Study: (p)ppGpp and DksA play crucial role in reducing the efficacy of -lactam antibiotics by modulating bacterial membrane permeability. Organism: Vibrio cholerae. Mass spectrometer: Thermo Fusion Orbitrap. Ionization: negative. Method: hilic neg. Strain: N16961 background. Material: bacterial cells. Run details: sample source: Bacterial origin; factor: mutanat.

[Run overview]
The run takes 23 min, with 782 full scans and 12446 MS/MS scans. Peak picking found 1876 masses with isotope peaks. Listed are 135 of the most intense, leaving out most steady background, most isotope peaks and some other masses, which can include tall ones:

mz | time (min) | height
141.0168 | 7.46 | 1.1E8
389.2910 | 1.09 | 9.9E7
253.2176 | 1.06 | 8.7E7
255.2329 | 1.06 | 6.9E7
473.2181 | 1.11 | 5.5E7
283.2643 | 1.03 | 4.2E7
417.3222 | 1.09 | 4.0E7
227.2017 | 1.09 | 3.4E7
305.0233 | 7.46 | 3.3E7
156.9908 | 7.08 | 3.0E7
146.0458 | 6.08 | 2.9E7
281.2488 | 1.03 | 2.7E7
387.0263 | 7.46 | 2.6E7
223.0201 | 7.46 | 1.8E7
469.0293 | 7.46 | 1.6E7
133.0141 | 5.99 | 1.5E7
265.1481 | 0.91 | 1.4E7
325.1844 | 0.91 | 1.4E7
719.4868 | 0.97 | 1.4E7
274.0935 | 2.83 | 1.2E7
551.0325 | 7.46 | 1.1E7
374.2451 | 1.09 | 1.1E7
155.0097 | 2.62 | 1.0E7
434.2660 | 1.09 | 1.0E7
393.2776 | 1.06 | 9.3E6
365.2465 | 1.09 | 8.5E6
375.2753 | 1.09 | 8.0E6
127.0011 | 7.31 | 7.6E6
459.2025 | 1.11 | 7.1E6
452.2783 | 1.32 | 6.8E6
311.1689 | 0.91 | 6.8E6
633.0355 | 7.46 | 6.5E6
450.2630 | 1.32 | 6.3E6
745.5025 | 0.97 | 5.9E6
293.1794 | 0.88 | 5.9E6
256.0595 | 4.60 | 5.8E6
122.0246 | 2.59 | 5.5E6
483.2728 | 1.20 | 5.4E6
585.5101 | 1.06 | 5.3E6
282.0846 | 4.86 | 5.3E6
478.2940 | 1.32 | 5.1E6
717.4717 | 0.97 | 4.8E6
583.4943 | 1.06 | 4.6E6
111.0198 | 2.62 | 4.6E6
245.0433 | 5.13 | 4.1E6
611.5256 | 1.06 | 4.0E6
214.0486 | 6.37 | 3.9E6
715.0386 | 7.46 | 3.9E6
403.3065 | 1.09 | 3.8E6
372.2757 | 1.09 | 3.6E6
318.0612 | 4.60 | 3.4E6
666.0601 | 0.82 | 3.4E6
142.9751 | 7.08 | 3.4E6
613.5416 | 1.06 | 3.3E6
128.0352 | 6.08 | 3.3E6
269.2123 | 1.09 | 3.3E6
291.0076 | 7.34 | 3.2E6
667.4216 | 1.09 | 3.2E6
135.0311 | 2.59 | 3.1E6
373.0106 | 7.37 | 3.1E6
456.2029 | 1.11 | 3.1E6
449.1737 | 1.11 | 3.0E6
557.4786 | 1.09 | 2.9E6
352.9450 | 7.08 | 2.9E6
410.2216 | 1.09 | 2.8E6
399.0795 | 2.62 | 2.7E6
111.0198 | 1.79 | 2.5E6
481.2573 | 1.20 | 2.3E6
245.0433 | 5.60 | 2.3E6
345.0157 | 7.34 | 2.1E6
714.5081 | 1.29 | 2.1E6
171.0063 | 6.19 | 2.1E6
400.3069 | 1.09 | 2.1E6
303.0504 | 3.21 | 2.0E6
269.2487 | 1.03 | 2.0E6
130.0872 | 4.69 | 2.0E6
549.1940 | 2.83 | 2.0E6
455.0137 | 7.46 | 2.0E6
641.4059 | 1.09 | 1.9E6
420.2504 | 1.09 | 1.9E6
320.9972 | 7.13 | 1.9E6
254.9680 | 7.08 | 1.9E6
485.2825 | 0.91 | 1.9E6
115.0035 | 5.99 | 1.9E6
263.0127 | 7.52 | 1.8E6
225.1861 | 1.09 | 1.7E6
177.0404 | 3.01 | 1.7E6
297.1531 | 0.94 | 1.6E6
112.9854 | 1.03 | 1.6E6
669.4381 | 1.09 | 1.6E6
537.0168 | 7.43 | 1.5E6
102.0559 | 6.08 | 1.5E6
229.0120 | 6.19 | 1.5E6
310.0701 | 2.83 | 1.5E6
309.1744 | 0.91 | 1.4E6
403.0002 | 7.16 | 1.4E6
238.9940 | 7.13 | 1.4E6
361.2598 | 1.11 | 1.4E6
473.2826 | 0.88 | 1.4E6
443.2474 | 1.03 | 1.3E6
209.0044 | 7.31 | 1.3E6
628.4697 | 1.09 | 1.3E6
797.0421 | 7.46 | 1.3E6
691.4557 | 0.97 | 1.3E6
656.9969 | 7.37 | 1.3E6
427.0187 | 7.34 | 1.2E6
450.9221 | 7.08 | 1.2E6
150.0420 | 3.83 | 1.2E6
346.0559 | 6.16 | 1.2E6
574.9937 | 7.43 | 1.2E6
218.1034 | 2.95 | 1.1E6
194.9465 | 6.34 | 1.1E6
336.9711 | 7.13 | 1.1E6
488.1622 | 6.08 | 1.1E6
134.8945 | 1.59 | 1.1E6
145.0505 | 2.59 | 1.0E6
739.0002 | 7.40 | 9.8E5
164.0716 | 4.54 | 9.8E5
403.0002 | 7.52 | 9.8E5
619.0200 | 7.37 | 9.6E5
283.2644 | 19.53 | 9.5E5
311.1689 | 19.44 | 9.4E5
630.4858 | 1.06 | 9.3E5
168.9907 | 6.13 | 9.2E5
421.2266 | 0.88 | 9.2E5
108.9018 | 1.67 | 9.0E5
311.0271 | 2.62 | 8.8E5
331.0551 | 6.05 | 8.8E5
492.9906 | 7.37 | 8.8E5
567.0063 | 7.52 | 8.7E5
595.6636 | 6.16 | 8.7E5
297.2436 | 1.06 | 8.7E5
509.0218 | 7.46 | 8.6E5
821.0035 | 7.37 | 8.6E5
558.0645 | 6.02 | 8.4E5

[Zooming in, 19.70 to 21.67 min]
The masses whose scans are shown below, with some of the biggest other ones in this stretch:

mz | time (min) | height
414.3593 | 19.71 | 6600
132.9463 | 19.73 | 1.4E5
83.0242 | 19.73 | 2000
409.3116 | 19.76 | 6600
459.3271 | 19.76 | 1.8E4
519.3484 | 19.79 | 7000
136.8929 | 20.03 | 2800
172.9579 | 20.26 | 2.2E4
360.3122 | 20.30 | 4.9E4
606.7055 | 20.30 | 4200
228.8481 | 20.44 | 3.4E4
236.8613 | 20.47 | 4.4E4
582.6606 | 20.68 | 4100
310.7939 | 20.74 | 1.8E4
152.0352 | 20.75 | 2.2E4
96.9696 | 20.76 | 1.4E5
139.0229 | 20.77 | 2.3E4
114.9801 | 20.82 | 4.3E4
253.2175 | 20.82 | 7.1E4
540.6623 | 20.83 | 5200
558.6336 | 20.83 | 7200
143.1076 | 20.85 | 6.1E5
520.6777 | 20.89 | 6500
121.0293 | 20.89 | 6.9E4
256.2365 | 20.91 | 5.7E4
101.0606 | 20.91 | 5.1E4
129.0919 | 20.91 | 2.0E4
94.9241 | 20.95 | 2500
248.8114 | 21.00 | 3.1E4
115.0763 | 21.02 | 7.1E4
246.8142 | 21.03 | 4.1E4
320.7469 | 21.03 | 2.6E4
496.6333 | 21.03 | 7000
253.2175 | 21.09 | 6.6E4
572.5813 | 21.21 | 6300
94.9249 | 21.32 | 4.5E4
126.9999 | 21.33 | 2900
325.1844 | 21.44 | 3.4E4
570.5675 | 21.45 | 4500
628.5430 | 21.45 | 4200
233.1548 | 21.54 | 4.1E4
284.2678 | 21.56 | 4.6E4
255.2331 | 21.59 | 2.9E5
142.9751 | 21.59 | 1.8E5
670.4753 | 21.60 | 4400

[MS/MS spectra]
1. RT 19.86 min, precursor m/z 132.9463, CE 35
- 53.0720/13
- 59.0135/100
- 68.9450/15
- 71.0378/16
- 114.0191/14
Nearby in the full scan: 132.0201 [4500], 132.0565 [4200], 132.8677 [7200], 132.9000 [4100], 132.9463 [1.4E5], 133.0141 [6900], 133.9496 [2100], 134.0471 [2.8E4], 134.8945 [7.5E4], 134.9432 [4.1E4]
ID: No confident formula. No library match.

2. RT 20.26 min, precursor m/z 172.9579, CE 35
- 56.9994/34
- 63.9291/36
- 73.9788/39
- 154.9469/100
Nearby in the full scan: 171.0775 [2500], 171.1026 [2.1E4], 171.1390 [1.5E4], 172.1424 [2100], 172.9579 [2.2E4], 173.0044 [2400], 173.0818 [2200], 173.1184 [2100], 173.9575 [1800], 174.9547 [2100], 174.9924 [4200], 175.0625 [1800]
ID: Likely inorganic or metal-containing ion.

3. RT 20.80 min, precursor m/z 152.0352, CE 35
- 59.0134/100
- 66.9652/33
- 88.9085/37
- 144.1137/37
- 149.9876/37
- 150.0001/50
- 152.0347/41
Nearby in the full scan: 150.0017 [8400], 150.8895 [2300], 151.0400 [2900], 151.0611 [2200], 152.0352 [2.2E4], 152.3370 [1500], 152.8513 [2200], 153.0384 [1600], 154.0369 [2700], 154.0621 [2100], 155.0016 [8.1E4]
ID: Ion formula probably C7H6NO3-. Much of the strong signal is not assigned to this ion.

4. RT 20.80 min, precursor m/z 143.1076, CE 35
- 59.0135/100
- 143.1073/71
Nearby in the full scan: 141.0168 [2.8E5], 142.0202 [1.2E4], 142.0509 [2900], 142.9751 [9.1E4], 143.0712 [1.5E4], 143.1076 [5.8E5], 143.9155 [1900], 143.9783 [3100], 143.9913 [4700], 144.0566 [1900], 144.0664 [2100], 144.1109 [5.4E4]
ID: Likely formula C8H16O2 ([M-H]-, ion C8H15O2-). A better scan would help confirm this.
Assigned peaks: 59.0135 C2H3O2-; 143.1073 precursor
Ranked candidates for C8H16O2 [M-H]-: 0.22 Hexyl acetate, CCCCCCOC(C)=O; 0.78 none of these

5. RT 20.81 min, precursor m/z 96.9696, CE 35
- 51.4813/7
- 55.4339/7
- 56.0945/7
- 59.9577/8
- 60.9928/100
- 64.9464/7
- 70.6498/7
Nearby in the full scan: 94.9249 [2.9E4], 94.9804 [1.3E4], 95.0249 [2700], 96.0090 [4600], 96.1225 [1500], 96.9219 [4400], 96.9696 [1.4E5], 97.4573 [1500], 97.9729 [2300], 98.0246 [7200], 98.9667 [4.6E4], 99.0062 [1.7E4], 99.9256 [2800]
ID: Ion formula probably CH2ClO3-. A better scan would help confirm this.
Assigned peaks: 60.9928 CHO3-

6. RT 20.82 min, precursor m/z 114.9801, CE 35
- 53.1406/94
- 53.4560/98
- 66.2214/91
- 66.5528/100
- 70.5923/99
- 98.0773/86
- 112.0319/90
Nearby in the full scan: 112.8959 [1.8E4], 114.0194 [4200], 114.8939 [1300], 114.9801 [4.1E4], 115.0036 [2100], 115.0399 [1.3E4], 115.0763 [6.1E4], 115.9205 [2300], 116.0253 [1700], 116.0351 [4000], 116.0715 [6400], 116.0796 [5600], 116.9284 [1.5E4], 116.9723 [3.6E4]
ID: Ion formula probably CH4ClO4-. This ion alone may not settle the call. Much of the strong signal is not assigned to this ion. The spectrum may be mixed.

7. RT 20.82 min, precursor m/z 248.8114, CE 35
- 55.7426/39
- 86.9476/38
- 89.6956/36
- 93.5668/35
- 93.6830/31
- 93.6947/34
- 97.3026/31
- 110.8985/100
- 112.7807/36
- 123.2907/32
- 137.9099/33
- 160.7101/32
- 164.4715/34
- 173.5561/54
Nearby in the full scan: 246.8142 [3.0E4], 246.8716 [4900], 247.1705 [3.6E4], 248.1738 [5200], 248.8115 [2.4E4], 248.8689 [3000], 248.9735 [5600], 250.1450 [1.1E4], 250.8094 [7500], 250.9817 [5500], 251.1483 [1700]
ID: Likely inorganic or metal-containing ion. A better scan would help confirm this.

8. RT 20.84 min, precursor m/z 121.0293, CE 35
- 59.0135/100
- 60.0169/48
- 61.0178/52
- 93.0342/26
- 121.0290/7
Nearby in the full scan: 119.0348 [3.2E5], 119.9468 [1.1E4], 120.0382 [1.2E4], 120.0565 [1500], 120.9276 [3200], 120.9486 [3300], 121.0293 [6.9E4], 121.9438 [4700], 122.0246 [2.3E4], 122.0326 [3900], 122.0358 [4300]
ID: Likely formula C7H6O2 ([M-H]-, ion C7H5O2-).

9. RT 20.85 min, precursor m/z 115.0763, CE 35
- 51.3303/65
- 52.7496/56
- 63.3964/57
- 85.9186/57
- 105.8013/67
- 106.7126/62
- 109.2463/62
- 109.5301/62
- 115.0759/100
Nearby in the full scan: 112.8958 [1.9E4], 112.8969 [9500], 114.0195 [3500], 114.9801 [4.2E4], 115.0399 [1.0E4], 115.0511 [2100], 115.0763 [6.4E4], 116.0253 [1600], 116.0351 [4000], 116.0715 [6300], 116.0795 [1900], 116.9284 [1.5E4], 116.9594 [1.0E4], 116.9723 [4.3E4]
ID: Ion formula probably C6H11O2-. A better scan would help confirm this. Much of the strong signal is not assigned to this ion.

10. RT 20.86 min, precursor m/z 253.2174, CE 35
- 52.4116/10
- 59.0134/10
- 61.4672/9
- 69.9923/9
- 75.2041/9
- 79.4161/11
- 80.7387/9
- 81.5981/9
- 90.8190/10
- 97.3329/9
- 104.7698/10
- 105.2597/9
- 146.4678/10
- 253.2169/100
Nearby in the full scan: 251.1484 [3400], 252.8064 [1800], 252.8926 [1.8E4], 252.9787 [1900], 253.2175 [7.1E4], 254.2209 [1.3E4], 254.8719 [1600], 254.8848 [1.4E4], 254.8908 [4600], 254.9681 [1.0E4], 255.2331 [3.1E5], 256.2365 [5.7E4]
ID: Composition C16H29O2-; not identified further. A better scan would help confirm this.

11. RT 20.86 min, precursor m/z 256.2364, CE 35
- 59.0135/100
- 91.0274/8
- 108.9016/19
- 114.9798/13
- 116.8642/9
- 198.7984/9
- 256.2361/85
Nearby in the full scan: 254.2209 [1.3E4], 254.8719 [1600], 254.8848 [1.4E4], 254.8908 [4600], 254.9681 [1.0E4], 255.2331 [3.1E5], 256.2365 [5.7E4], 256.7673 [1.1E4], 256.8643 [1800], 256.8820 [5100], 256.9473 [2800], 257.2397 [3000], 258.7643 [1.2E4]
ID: Composition C16H31O2-; not identified further. The selected precursor is its M+1 isotope peak.

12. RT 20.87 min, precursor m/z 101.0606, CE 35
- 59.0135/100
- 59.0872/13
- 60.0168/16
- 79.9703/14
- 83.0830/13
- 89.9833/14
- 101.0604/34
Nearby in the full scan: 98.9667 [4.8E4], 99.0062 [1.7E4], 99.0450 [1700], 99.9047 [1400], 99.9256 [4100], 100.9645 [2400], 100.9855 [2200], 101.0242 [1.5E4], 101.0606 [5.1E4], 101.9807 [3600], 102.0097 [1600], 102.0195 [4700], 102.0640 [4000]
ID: Ion formula probably C5H9O2-. A better scan would help confirm this.
Assigned peaks: 59.0135 C2H3O2-; 101.0604 precursor

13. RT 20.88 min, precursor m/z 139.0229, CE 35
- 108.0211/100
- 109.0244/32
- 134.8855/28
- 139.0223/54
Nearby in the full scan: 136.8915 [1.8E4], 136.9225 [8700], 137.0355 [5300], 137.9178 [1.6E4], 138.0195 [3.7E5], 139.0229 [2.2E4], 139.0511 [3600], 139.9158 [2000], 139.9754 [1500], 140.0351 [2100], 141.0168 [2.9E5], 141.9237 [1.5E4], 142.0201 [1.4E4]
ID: Composition C6H4NO3-; not identified further. The selected precursor is its M+1 isotope peak.

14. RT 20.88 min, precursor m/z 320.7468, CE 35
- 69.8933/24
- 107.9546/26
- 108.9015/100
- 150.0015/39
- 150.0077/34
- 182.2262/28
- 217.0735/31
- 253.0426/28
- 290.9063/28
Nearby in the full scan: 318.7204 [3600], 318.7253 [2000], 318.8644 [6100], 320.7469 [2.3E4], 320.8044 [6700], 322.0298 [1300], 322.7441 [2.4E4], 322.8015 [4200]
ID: Likely inorganic or metal-containing ion. A better scan would help confirm this.

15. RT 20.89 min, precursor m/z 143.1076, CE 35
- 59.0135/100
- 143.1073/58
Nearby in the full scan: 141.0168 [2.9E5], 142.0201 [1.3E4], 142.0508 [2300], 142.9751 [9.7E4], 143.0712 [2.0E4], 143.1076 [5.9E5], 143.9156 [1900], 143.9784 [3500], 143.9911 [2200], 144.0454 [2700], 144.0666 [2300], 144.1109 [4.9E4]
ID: Likely formula C8H16O2 ([M-H]-, ion C8H15O2-).
Assigned peaks: 59.0135 C2H3O2-; 143.1073 precursor
Ranked candidates for C8H16O2 [M-H]-: 0.27 octanoate, CCCCCCCC(=O)O; 0.06 Hexyl acetate, CCCCCCOC(C)=O; 0.67 none of these

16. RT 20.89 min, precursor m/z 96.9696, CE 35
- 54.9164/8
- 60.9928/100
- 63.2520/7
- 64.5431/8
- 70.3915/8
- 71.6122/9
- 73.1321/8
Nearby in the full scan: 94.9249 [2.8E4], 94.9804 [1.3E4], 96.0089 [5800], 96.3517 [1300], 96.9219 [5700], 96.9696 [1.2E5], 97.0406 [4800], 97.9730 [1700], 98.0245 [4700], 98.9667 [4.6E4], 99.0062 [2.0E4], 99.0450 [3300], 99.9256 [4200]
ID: Ion formula probably CH2ClO3-. A better scan would help confirm this.
Assigned peaks: 60.9928 CHO3-

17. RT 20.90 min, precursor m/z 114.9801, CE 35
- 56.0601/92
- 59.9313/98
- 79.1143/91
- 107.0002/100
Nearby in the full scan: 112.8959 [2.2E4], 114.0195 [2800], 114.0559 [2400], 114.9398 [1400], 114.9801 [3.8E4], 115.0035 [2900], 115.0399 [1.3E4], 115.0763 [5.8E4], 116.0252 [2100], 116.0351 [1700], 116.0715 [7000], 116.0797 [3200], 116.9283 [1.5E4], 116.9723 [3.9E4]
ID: Ion formula probably CH4ClO4-. This ion alone may not settle the call. Much of the strong signal is not assigned to this ion. The spectrum may be mixed.

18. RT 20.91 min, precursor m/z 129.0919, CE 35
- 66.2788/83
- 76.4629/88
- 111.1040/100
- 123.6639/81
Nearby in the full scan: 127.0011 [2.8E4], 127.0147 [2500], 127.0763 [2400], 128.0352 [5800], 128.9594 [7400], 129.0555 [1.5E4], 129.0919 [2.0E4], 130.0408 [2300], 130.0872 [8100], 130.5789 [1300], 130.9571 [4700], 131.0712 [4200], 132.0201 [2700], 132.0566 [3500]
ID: Ion formula probably C7H13O2-. A better scan would help confirm this. Much of the strong signal is not assigned to this ion. The spectrum may be mixed.

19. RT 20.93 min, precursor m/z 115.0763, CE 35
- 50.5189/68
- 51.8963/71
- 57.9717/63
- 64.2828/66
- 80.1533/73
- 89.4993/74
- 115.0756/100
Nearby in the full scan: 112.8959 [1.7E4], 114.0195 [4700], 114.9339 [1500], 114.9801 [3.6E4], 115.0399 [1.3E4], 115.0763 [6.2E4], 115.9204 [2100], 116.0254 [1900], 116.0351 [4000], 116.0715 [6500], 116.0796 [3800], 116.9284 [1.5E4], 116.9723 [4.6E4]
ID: Ion formula probably C6H11O2-. A better scan would help confirm this. Much of the strong signal is not assigned to this ion.

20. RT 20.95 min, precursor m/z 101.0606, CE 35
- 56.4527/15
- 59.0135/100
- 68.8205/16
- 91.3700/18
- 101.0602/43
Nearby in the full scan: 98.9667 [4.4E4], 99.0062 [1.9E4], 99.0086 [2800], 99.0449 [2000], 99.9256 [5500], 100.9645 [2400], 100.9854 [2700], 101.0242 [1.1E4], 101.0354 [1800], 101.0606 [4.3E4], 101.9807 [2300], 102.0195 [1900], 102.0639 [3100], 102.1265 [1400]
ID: Likely formula C5H10O2 ([M-H]-, ion C5H9O2-). A better scan would help confirm this.
Assigned peaks: 59.0135 C2H3O2-; 101.0602 precursor

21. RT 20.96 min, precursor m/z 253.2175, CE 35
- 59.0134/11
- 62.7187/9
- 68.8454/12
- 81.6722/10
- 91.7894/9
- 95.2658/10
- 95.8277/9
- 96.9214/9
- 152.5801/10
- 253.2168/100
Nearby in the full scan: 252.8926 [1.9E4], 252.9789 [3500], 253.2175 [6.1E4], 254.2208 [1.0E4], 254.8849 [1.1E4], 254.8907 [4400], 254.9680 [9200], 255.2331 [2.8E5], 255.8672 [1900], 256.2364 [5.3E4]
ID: Ion formula probably C16H29O2-. A better scan would help confirm this.

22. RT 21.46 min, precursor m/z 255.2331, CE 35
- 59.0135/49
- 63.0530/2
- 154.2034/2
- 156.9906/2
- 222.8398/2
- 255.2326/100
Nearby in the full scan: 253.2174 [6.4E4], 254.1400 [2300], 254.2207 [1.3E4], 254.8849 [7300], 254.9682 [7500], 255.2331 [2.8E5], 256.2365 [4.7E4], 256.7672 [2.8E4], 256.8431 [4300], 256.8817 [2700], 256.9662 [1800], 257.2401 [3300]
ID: Likely formula C16H32O2 ([M-H]-, ion C16H31O2-).
Assigned peaks: 59.0135 C2H3O2-; 255.2326 precursor

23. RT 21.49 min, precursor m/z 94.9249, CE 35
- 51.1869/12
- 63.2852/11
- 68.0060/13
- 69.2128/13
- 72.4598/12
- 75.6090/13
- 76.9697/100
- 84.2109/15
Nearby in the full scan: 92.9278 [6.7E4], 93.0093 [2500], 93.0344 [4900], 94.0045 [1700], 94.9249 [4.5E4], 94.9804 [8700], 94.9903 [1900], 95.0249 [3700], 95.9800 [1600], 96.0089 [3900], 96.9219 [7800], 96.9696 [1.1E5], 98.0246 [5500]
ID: Likely inorganic or metal-containing ion. A better scan would help confirm this.

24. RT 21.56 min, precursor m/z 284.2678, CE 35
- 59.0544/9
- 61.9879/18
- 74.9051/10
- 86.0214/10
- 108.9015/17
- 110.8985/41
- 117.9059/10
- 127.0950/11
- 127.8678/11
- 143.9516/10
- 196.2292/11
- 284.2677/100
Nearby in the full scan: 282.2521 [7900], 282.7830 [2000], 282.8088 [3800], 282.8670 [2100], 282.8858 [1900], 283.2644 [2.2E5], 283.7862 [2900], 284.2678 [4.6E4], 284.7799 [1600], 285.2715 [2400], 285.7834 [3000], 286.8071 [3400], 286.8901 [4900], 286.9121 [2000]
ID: Ion formula probably C18H35O2-. The selected precursor is its M+1 isotope peak.

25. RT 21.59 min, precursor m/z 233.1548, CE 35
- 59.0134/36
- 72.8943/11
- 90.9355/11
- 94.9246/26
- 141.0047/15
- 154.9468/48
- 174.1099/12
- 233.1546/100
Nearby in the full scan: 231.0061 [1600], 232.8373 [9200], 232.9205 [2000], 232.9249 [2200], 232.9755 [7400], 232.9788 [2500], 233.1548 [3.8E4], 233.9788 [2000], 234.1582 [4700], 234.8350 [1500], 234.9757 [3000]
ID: Composition C15H21O2-; not identified further. A better scan would help confirm this.

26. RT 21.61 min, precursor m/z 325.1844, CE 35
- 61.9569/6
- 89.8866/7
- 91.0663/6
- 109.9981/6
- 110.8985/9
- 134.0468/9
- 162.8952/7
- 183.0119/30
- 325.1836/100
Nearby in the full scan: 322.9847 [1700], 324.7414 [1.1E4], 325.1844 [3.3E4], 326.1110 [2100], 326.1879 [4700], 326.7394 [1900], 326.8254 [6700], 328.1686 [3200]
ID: Composition C18H29O3S-; not identified further. A better scan would help confirm this.

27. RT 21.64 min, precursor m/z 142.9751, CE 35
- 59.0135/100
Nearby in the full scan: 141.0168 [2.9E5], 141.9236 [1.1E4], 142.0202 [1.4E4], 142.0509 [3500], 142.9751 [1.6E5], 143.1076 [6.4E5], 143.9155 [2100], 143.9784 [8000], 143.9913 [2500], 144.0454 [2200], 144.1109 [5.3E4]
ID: Ion formula probably C2H4ClO5-. This ion alone may not settle the call. The spectrum may be mixed.

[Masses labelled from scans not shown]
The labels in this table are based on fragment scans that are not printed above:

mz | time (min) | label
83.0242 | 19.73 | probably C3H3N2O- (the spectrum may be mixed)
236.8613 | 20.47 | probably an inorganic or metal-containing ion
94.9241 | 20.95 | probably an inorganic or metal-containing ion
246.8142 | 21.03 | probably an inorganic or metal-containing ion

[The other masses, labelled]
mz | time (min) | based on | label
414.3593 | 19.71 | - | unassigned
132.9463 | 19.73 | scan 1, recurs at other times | unassigned (perhaps background, or a peak's tail)
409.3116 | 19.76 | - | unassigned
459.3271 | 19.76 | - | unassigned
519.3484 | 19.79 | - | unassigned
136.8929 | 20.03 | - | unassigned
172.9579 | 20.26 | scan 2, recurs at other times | probably an inorganic or metal-containing ion (perhaps background, or a peak's tail)
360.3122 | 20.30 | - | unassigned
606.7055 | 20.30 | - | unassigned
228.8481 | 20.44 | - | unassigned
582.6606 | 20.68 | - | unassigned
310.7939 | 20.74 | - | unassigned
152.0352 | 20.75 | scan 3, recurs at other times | tentatively C7H6NO3- (the spectrum may be mixed) (perhaps background, or a peak's tail)
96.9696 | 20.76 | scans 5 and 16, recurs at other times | tentatively CH2ClO3- (perhaps background, or a peak's tail)
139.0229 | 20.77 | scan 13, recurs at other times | perhaps an isotope peak of C6H4NO3- (perhaps background, or a peak's tail)
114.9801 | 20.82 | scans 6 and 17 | tentatively CH4ClO4- (the spectrum may be mixed)
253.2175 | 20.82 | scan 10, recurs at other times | probably C16H29O2- (perhaps background, or a peak's tail)
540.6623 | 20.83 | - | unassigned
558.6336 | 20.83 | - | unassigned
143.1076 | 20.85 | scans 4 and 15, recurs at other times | probably C8H16O2 [M-H]- (perhaps background, or a peak's tail)
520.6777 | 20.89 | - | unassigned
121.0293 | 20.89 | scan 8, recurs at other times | probably C7H6O2 [M-H]- (perhaps background, or a peak's tail)
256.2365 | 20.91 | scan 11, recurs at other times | perhaps an isotope peak of C16H31O2- (perhaps background, or a peak's tail)
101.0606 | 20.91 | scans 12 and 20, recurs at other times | probably C5H10O2 [M-H]- (perhaps background, or a peak's tail)
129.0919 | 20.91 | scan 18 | tentatively C7H13O2- (the spectrum may be mixed)
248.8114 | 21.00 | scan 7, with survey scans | probably an isotope peak of 246.8142
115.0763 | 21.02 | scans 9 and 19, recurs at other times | tentatively C6H11O2- (the spectrum may be mixed) (perhaps background, or a peak's tail)
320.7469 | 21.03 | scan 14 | probably an inorganic or metal-containing ion
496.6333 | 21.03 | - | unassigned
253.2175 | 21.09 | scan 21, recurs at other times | tentatively C16H29O2- (perhaps background, or a peak's tail)
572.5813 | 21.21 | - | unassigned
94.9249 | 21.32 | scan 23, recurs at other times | probably an inorganic or metal-containing ion (perhaps background, or a peak's tail)
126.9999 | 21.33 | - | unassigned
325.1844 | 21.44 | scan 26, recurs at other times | probably C18H29O3S- (perhaps background, or a peak's tail)
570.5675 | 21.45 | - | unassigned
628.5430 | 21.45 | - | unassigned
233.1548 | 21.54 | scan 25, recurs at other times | probably C15H21O2- (perhaps background, or a peak's tail)
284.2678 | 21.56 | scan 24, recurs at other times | perhaps an isotope peak of C18H35O2- (perhaps background, or a peak's tail)
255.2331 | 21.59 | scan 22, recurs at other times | probably C16H32O2 [M-H]- (perhaps background, or a peak's tail)
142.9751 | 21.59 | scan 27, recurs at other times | tentatively C2H4ClO5- (the spectrum may be mixed) (perhaps background, or a peak's tail)
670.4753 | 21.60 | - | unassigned